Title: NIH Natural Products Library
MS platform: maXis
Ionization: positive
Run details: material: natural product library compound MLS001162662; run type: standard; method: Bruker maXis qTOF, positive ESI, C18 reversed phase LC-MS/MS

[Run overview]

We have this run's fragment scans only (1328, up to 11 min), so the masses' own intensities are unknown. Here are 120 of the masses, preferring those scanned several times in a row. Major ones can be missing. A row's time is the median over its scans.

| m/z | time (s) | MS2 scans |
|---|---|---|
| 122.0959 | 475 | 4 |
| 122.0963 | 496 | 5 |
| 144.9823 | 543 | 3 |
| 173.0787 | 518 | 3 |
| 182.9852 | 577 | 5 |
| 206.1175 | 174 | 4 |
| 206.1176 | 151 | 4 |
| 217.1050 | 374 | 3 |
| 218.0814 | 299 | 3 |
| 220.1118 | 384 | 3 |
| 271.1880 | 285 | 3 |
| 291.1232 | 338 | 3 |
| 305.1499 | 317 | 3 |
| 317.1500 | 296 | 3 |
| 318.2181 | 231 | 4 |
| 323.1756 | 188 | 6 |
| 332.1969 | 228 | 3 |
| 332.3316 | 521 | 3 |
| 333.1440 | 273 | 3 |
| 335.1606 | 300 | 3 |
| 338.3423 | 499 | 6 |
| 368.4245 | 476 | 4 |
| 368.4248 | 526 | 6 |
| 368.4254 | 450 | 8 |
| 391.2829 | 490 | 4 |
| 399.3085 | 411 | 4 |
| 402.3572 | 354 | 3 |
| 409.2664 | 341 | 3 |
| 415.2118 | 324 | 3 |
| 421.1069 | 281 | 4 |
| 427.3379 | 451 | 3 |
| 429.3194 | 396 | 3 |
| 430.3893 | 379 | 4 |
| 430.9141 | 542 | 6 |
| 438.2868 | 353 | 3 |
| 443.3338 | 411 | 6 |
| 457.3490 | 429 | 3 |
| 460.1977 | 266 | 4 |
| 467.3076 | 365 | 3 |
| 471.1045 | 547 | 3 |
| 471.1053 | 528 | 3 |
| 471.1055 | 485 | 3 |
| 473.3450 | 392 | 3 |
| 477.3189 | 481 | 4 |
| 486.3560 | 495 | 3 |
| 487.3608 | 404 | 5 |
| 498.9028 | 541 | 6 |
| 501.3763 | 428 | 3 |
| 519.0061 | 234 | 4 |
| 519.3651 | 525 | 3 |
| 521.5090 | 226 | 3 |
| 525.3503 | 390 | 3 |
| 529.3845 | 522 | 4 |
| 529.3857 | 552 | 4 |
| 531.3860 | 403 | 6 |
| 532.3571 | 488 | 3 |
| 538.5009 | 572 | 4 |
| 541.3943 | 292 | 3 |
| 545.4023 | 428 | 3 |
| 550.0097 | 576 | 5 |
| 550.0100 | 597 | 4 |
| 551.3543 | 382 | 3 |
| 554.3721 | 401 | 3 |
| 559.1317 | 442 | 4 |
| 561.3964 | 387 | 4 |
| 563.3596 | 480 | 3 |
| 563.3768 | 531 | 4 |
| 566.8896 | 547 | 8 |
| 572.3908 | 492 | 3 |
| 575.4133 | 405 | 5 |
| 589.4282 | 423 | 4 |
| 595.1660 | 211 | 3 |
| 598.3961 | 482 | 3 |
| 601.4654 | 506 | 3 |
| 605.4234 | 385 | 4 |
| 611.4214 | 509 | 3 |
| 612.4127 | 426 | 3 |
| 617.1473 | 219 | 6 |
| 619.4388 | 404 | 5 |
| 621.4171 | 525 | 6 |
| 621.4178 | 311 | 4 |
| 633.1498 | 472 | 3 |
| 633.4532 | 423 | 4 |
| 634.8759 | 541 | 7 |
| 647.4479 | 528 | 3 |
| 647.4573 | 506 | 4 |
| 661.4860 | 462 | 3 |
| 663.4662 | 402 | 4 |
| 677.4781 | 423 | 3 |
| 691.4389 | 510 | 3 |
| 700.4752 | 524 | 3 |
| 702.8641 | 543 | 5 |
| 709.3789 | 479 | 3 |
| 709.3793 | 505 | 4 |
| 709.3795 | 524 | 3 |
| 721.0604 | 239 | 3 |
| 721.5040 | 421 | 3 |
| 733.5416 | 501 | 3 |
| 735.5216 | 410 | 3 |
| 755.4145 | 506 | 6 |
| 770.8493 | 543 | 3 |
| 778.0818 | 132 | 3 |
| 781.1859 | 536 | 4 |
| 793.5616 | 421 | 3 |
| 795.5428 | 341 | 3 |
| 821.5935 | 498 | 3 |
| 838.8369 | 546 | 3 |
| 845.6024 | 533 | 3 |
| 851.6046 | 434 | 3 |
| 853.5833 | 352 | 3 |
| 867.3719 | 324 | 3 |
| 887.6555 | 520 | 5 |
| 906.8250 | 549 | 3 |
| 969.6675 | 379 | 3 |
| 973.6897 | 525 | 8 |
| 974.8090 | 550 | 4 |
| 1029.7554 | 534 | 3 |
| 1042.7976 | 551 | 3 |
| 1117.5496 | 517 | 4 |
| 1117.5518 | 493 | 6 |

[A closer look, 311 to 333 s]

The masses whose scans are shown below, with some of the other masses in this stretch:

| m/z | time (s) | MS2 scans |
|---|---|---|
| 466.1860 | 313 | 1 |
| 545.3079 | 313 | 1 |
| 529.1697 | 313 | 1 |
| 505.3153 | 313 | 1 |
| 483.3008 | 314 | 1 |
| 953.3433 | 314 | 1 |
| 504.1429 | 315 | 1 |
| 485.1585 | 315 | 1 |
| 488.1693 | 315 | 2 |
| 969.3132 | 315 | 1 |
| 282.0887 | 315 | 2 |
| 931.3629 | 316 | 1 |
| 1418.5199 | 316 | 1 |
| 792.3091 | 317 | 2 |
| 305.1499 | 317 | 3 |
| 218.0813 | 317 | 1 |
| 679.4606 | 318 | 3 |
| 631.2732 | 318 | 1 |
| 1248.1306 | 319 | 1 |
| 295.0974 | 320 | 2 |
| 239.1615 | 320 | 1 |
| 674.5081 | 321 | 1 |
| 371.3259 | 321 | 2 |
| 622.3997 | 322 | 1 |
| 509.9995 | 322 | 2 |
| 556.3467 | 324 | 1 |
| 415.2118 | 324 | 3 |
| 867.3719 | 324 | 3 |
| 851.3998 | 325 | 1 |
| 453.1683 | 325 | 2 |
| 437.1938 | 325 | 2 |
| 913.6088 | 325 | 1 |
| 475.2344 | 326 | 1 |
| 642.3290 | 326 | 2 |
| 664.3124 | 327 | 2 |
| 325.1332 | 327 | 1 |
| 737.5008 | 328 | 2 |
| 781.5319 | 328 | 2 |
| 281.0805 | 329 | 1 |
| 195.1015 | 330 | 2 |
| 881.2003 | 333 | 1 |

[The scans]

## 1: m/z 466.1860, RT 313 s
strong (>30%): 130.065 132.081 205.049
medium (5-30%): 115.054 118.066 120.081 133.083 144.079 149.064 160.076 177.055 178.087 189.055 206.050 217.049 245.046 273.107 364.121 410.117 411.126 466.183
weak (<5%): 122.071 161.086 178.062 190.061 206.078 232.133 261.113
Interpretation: [M+H]+ of C26H27NO7; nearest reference Cc1cc(=O)oc2c3c(cc(OCC(=O)NC(Cc4ccccc4)C(=O)O)c12)OC(C)(C)CC3, or a close isomer.
Peak formulas, by exact mass:
466.183: precursor
364.121: C21H18NO5+
261.113: C15H17O4+
245.046: C13H9O5+
217.049: C12H9O4+
205.049: C11H9O4+
189.055: C11H9O3+
178.087: C10H12NO2+
177.055: C10H9O3+
160.076: C10H10NO+
132.081: C9H10N+
130.065: C9H8N+
120.081: C8H10N+
118.066: C8H8N+
115.054: C9H7+

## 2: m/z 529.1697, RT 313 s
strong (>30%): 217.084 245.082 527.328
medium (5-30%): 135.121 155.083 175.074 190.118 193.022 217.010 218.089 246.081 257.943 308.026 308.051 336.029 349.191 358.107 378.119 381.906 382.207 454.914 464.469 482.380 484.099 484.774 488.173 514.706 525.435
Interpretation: Likely CCC(NC(=O)Cc1c(C)c2ccc(OC)c(C)c2oc1=O)C(=O)NC(Cc1ccc(Cl)cc1)C(=O)O or a close isomer (C27H29ClN2O7, [M+H]+). (p = 0.83).
Peak formulas, by exact mass:
358.107: C16H21ClNO6+
336.029: C15H11ClNO6+
155.083: C7H11N2O2+

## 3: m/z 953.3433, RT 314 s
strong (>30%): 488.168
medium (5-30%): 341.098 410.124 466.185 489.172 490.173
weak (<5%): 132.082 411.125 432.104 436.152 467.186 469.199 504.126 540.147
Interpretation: Elutes with scan 1, and the two masses fit one molecule, C26H27NO7, as [M+H]+ there and [2M+Na]+ here. [2M+Na]+ of C26H27NO7; a weak lead is Cc1cc(=O)oc2c3c(cc(OCC(=O)NC(Cc4ccccc4)C(=O)O)c12)OC(C)(C)CC3 or something close to it. Another ion of the same compound would help confirm this. (p = 0.57)

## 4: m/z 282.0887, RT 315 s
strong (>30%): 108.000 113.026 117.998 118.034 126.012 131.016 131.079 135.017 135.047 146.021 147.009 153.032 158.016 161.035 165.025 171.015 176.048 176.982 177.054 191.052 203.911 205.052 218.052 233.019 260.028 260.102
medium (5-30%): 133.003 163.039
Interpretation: Ion formula C18H13NNaO+; adduct and structure open. Another ion of the same compound would help confirm this. Some main peaks are unassigned, so the spectrum may be mixed.

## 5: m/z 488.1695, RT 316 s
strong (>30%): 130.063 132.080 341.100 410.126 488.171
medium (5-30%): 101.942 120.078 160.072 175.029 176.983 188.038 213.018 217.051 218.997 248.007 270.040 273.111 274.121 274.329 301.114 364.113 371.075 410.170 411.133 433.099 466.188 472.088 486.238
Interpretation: Appears at about the same time as scan 1, and the two masses fit one molecule, C26H27NO7, as [M+H]+ there and [M+Na]+ here. [M+Na]+ of C26H27NO7; a weak lead is Cc1cc(=O)oc2c3c(cc(OCC(=O)NC(Cc4ccccc4)C(=O)O)c12)OC(C)(C)CC3 or something close to it. Another ion of the same compound would help confirm this. (p = 0.50).
Peak formulas, by exact mass:
488.171: precursor
364.113: C19H19NNaO5+
217.051: C12H9O4+
160.072: C8H11NNaO+
130.063: C7H9NNa+
120.078: C6H11NNa+

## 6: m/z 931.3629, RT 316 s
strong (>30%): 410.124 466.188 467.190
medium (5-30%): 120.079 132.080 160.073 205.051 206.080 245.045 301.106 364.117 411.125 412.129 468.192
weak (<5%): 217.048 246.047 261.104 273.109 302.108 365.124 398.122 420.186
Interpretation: Appears at about the same time as scan 1, and together they fit one molecule, C26H27NO7, as [M+H]+ there and [2M+H]+ here. [2M+H]+ of C26H27NO7; a weak lead is Cc1cc(=O)oc2c3c(cc(OCC(=O)NC(Cc4ccccc4)C(=O)O)c12)OC(C)(C)CC3 or something close to it. Another ion of the same compound would help confirm this. (p = 0.54).
Peak formulas, by exact mass:
410.124: C22H20NO7+
364.117: C21H18NO5+
245.045: C13H9O5+
206.080: C11H12NO3+
205.051: C11H9O4+
132.080: C9H10N+

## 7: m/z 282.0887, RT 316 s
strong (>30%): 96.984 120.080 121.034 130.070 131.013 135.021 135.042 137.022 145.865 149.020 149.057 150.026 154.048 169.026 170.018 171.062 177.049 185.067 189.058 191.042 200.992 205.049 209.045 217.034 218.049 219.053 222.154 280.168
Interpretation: Best ion formula, uncertain: C18H13NNaO+. Another ion of the same compound would help confirm this. Some main peaks are unassigned, so the spectrum may be mixed.

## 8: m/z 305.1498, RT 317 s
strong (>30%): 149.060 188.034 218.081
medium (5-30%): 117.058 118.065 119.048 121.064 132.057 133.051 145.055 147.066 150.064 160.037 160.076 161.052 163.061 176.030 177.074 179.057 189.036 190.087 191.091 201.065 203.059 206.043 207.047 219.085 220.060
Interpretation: C16H21N2O4+; most likely C16H20N2O4 as [M+H]+. No structure assigned. (p = 0.91). Class: Indoles and derivatives.
Possible structures for C16H20N2O4 [M+H]+ (probability):
(4,7-dimethoxy-1-methylindol-2-yl)-morpholin-4-ylmethanone, COc1ccc(OC)c2c1cc(C(=O)N1CCOCC1)n2C 0.29
something else 0.71
Peak formulas, by exact mass:
220.060: C11H10NO4+
218.081: C12H12NO3+
201.065: C11H9N2O2+
190.087: C11H12NO2+
188.034: C10H6NO3+
160.076: C10H10NO+
149.060: C9H9O2+
147.066: C6H11O4+
133.051: C5H9O4+
121.064: C8H9O+
119.048: C8H7O+
118.065: C8H8N+

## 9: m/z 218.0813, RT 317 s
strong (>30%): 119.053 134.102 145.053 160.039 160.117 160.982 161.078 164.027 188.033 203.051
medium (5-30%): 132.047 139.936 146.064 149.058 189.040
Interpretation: Candidate ion formulas, none certain: C12H12NO3+ 0.62. Top candidate: [M+H]+ of C12H11NO3. If C12H12NO3+: fragments: 188.033 C10H6NO3+, 160.039 C9H6NO2+. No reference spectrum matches.

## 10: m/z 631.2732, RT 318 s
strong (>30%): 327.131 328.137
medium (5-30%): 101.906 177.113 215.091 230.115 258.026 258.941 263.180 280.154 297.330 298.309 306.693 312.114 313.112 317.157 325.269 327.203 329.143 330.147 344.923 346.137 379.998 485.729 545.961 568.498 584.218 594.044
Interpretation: Comes out with scan 8, and the two masses fit one molecule, C16H20N2O4, as [M+H]+ there and [2M+Na]+ here. The ion is then C32H40N4NaO8+.

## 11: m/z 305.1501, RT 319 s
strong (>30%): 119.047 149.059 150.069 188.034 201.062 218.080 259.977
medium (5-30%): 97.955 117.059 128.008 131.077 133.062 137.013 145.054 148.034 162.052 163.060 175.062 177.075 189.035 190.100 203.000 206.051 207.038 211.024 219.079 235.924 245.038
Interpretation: C16H21N2O4+; most likely C16H20N2O4 as [M+H]+. No structure assigned. (p = 0.89). Class: Indoles and derivatives. This scan alone may not settle the call.
Possible structures for C16H20N2O4 [M+H]+ (probability):
(4,7-dimethoxy-1-methylindol-2-yl)-morpholin-4-ylmethanone, COc1ccc(OC)c2c1cc(C(=O)N1CCOCC1)n2C 0.24
something else 0.76
Peak formulas, by exact mass:
218.080: C12H12NO3+
207.038: C9H7N2O4+
188.034: C10H6NO3+
149.059: C9H9O2+
133.062: C4H9N2O3+
119.047: C3H7N2O3+

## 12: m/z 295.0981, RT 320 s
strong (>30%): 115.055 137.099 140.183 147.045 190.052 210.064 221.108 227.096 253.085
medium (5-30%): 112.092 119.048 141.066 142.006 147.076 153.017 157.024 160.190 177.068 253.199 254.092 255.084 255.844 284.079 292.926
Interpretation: Ion formula C18H15O4+; adduct and structure open. This scan alone may not settle the call. Some main peaks are unassigned, so the spectrum may be mixed.

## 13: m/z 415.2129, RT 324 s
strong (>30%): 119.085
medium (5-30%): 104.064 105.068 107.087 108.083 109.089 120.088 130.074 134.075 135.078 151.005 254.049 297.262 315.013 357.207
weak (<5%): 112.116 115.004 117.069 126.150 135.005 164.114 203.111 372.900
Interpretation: Best ion formula, uncertain: C24H31O6+. (p = 0.81).
Possible structures for C24H30O6 [M+H]+ (probability):
Dimethyldibenzylidene sorbitol, Cc1ccc(C2OC3COC(c4ccc(C)c(C)c4)OC3C(C(O)CO)O2)cc1C 0.09
CCc1ccc(C2OC3COC(c4ccc(CC)cc4)OC3C(C(O)CO)O2)cc1 0.04
something else 0.87
Peak formulas, by exact mass:
357.207: C22H29O4+
119.085: C9H11+
117.069: C9H9+
107.087: C8H11+

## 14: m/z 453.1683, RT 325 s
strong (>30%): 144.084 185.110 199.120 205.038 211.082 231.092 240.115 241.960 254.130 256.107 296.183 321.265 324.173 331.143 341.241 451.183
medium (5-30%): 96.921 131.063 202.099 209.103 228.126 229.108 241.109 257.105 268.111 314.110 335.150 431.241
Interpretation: Best ion formula, uncertain: C24H30KO6+. Another ion of the same compound would help confirm this. (p = 0.73).
Peak formulas, by exact mass:
335.150: C18H23O6+
331.143: C21H24KO+
257.105: C12H17O6+
241.109: C12H17O5+
229.108: C11H17O5+
209.103: C8H17O6+

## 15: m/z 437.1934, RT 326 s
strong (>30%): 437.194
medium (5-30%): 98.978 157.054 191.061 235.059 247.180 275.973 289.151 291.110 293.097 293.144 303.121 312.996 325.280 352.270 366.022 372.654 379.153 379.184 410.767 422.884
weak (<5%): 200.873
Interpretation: Best ion formula, uncertain: C24H30NaO6+. This scan alone may not settle the call.

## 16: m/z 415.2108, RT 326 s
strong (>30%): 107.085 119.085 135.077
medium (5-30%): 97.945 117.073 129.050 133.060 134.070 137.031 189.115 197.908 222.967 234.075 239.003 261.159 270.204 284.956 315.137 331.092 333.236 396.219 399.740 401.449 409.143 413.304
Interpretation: Best ion formula, uncertain: C24H31O6+. This scan alone may not settle the call. Some main peaks are unassigned, so the spectrum may be mixed.

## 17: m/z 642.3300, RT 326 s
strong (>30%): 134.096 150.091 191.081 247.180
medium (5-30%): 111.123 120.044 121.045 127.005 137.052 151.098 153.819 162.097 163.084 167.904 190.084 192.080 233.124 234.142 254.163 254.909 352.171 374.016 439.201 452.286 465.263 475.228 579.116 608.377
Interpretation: [M+H]+ of C36H43N5O6; a weak lead is Cycloaspeptide A, CC(C)CC1N=C(O)C(Cc2ccccc2)N(C)C(=O)C(C)N=C(O)c2ccccc2N=C(O)C(Cc2ccc(O)cc2)N(C)C1=O or something close to it. (p = 0.57).
Possible structures for C36H43N5O6 [M+H]+ (probability):
Cycloaspeptide A, CC(C)CC1N=C(O)C(Cc2ccccc2)N(C)C(=O)C(C)N=C(O)c2ccccc2N=C(O)C(Cc2ccc(O)cc2)N(C)C1=O 0.43
something else 0.57
Peak formulas, by exact mass:
352.171: C25H22NO+
233.124: C8H17N4O4+
192.080: C14H10N+
163.084: C4H11N4O3+
150.091: C9H12NO+
134.096: C9H12N+

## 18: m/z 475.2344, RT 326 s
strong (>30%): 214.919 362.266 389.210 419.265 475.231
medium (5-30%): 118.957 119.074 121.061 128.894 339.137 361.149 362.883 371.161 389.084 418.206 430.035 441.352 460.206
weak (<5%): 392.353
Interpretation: Best ion formula, uncertain: C25H32N4NaO4+. Another ion of the same compound would help confirm this.

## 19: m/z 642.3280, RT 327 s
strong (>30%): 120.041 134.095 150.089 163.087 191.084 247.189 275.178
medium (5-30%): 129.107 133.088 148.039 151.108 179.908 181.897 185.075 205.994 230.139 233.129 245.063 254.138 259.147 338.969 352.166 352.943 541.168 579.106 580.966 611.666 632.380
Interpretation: Likely Cycloaspeptide A, CC(C)CC1N=C(O)C(Cc2ccccc2)N(C)C(=O)C(C)N=C(O)c2ccccc2N=C(O)C(Cc2ccc(O)cc2)N(C)C1=O or a close isomer (C36H43N5O6, [M+H]+). (p = 0.80).
Peak formulas, by exact mass:
247.189: C13H27O4+
245.063: C17H9O2+
233.129: C13H17N2O2+
163.087: C9H11N2O+
151.108: C5H15N2O3+
150.089: C4H12N3O3+
134.095: C9H12N+

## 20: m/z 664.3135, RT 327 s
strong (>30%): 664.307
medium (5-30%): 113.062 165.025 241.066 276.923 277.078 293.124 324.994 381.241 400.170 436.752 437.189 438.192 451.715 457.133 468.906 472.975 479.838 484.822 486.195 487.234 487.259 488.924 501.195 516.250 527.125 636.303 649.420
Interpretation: Comes out with scan 19, and the two masses fit one molecule, C36H43N5O6, as [M+H]+ there and [M+Na]+ here. [M+Na]+ of C36H43N5O6; a weak lead is Cycloaspeptide A, CC(C)CC1N=C(O)C(Cc2ccccc2)N(C)C(=O)C(C)N=C(O)c2ccccc2N=C(O)C(Cc2ccc(O)cc2)N(C)C1=O or something close to it. Another ion of the same compound would help confirm this. (p = 0.52).
Peak formulas, by exact mass:
664.307: precursor
457.133: C24H22N2NaO6+
113.062: C6H9O2+

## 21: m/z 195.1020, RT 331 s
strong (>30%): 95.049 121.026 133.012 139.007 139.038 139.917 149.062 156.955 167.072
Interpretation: C11H15O3+; most likely C11H14O3 as [M+H]+. No structure assigned. Some main peaks are unassigned, so the spectrum may be mixed.

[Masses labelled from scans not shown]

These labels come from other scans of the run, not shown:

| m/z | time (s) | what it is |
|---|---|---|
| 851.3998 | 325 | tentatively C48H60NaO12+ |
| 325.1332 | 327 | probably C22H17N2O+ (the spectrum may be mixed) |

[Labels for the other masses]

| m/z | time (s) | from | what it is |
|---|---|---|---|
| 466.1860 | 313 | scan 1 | tentatively Cc1cc(=O)oc2c3c(cc(OCC(=O)NC(Cc4ccccc4)C(=O)O)c12)OC(C)(C)CC3 or an isomer, C26H27NO7 [M+H]+ |
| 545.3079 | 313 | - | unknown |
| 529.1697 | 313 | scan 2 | likely CCC(NC(=O)Cc1c(C)c2ccc(OC)c(C)c2oc1=O)C(=O)NC(Cc1ccc(Cl)cc1)C(=O)O or an isomer, C27H29ClN2O7 [M+H]+ |
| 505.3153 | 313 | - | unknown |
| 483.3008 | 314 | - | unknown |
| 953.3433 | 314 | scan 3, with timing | probably [2M+Na]+ of the molecule that gives 466.1860 (C26H27NO7) |
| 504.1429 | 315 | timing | probably [M+K]+ of the molecule that gives 466.1860 (C26H27NO7) |
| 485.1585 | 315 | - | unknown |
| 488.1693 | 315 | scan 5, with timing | probably [M+Na]+ of the molecule that gives 466.1860 (C26H27NO7) |
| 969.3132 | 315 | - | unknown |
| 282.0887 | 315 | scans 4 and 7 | probably C18H13NNaO+ (the spectrum may be mixed) |
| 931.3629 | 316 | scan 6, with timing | probably [2M+H]+ of the molecule that gives 466.1860 (C26H27NO7) |
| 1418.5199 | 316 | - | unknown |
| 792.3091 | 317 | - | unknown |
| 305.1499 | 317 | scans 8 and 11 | probably C16H20N2O4 [M+H]+ |
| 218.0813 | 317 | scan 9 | unknown |
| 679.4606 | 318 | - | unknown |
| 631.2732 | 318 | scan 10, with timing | probably [2M+Na]+ of the molecule that gives 305.1499 (C16H20N2O4) |
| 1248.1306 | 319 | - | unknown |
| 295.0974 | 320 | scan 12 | probably C18H15O4+ (the spectrum may be mixed) |
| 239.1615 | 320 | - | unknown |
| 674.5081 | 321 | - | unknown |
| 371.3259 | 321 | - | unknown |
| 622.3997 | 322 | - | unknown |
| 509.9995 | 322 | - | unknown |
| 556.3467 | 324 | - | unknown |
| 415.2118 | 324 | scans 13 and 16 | tentatively C24H31O6+ |
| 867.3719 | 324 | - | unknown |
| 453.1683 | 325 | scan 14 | tentatively C24H30KO6+ |
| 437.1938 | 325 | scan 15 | tentatively C24H30NaO6+ |
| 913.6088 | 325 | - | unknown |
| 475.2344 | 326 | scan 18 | tentatively C25H32N4NaO4+ |
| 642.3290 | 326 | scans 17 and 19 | likely Cycloaspeptide A or an isomer, C36H43N5O6 [M+H]+ |
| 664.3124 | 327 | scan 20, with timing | probably [M+Na]+ of the molecule that gives 642.3290 (likely Cycloaspeptide A or an isomer) |
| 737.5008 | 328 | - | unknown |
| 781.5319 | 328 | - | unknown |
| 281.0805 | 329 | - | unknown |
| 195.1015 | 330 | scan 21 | probably C11H14O3 [M+H]+ (the spectrum may be mixed) |
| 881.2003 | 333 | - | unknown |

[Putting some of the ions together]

- At 313 s, 5 masses probably come from one molecule, tentatively Cc1cc(=O)oc2c3c(cc(OCC(=O)NC(Cc4ccccc4)C(=O)O)c12)OC(C)(C)CC3 or an isomer (C26H27NO7): 466.1860 [M+H]+, 488.1693 [M+Na]+, 504.1429 [M+K]+, 931.3629 [2M+H]+ and 953.3433 [2M+Na]+.
- At 317 s, 2 masses probably come from one molecule, C16H20N2O4: 305.1499 [M+H]+ and 631.2732 [2M+Na]+.
- At 326 s, 2 masses probably come from one molecule, likely Cycloaspeptide A or an isomer (C36H43N5O6): 642.3290 [M+H]+ and 664.3124 [M+Na]+.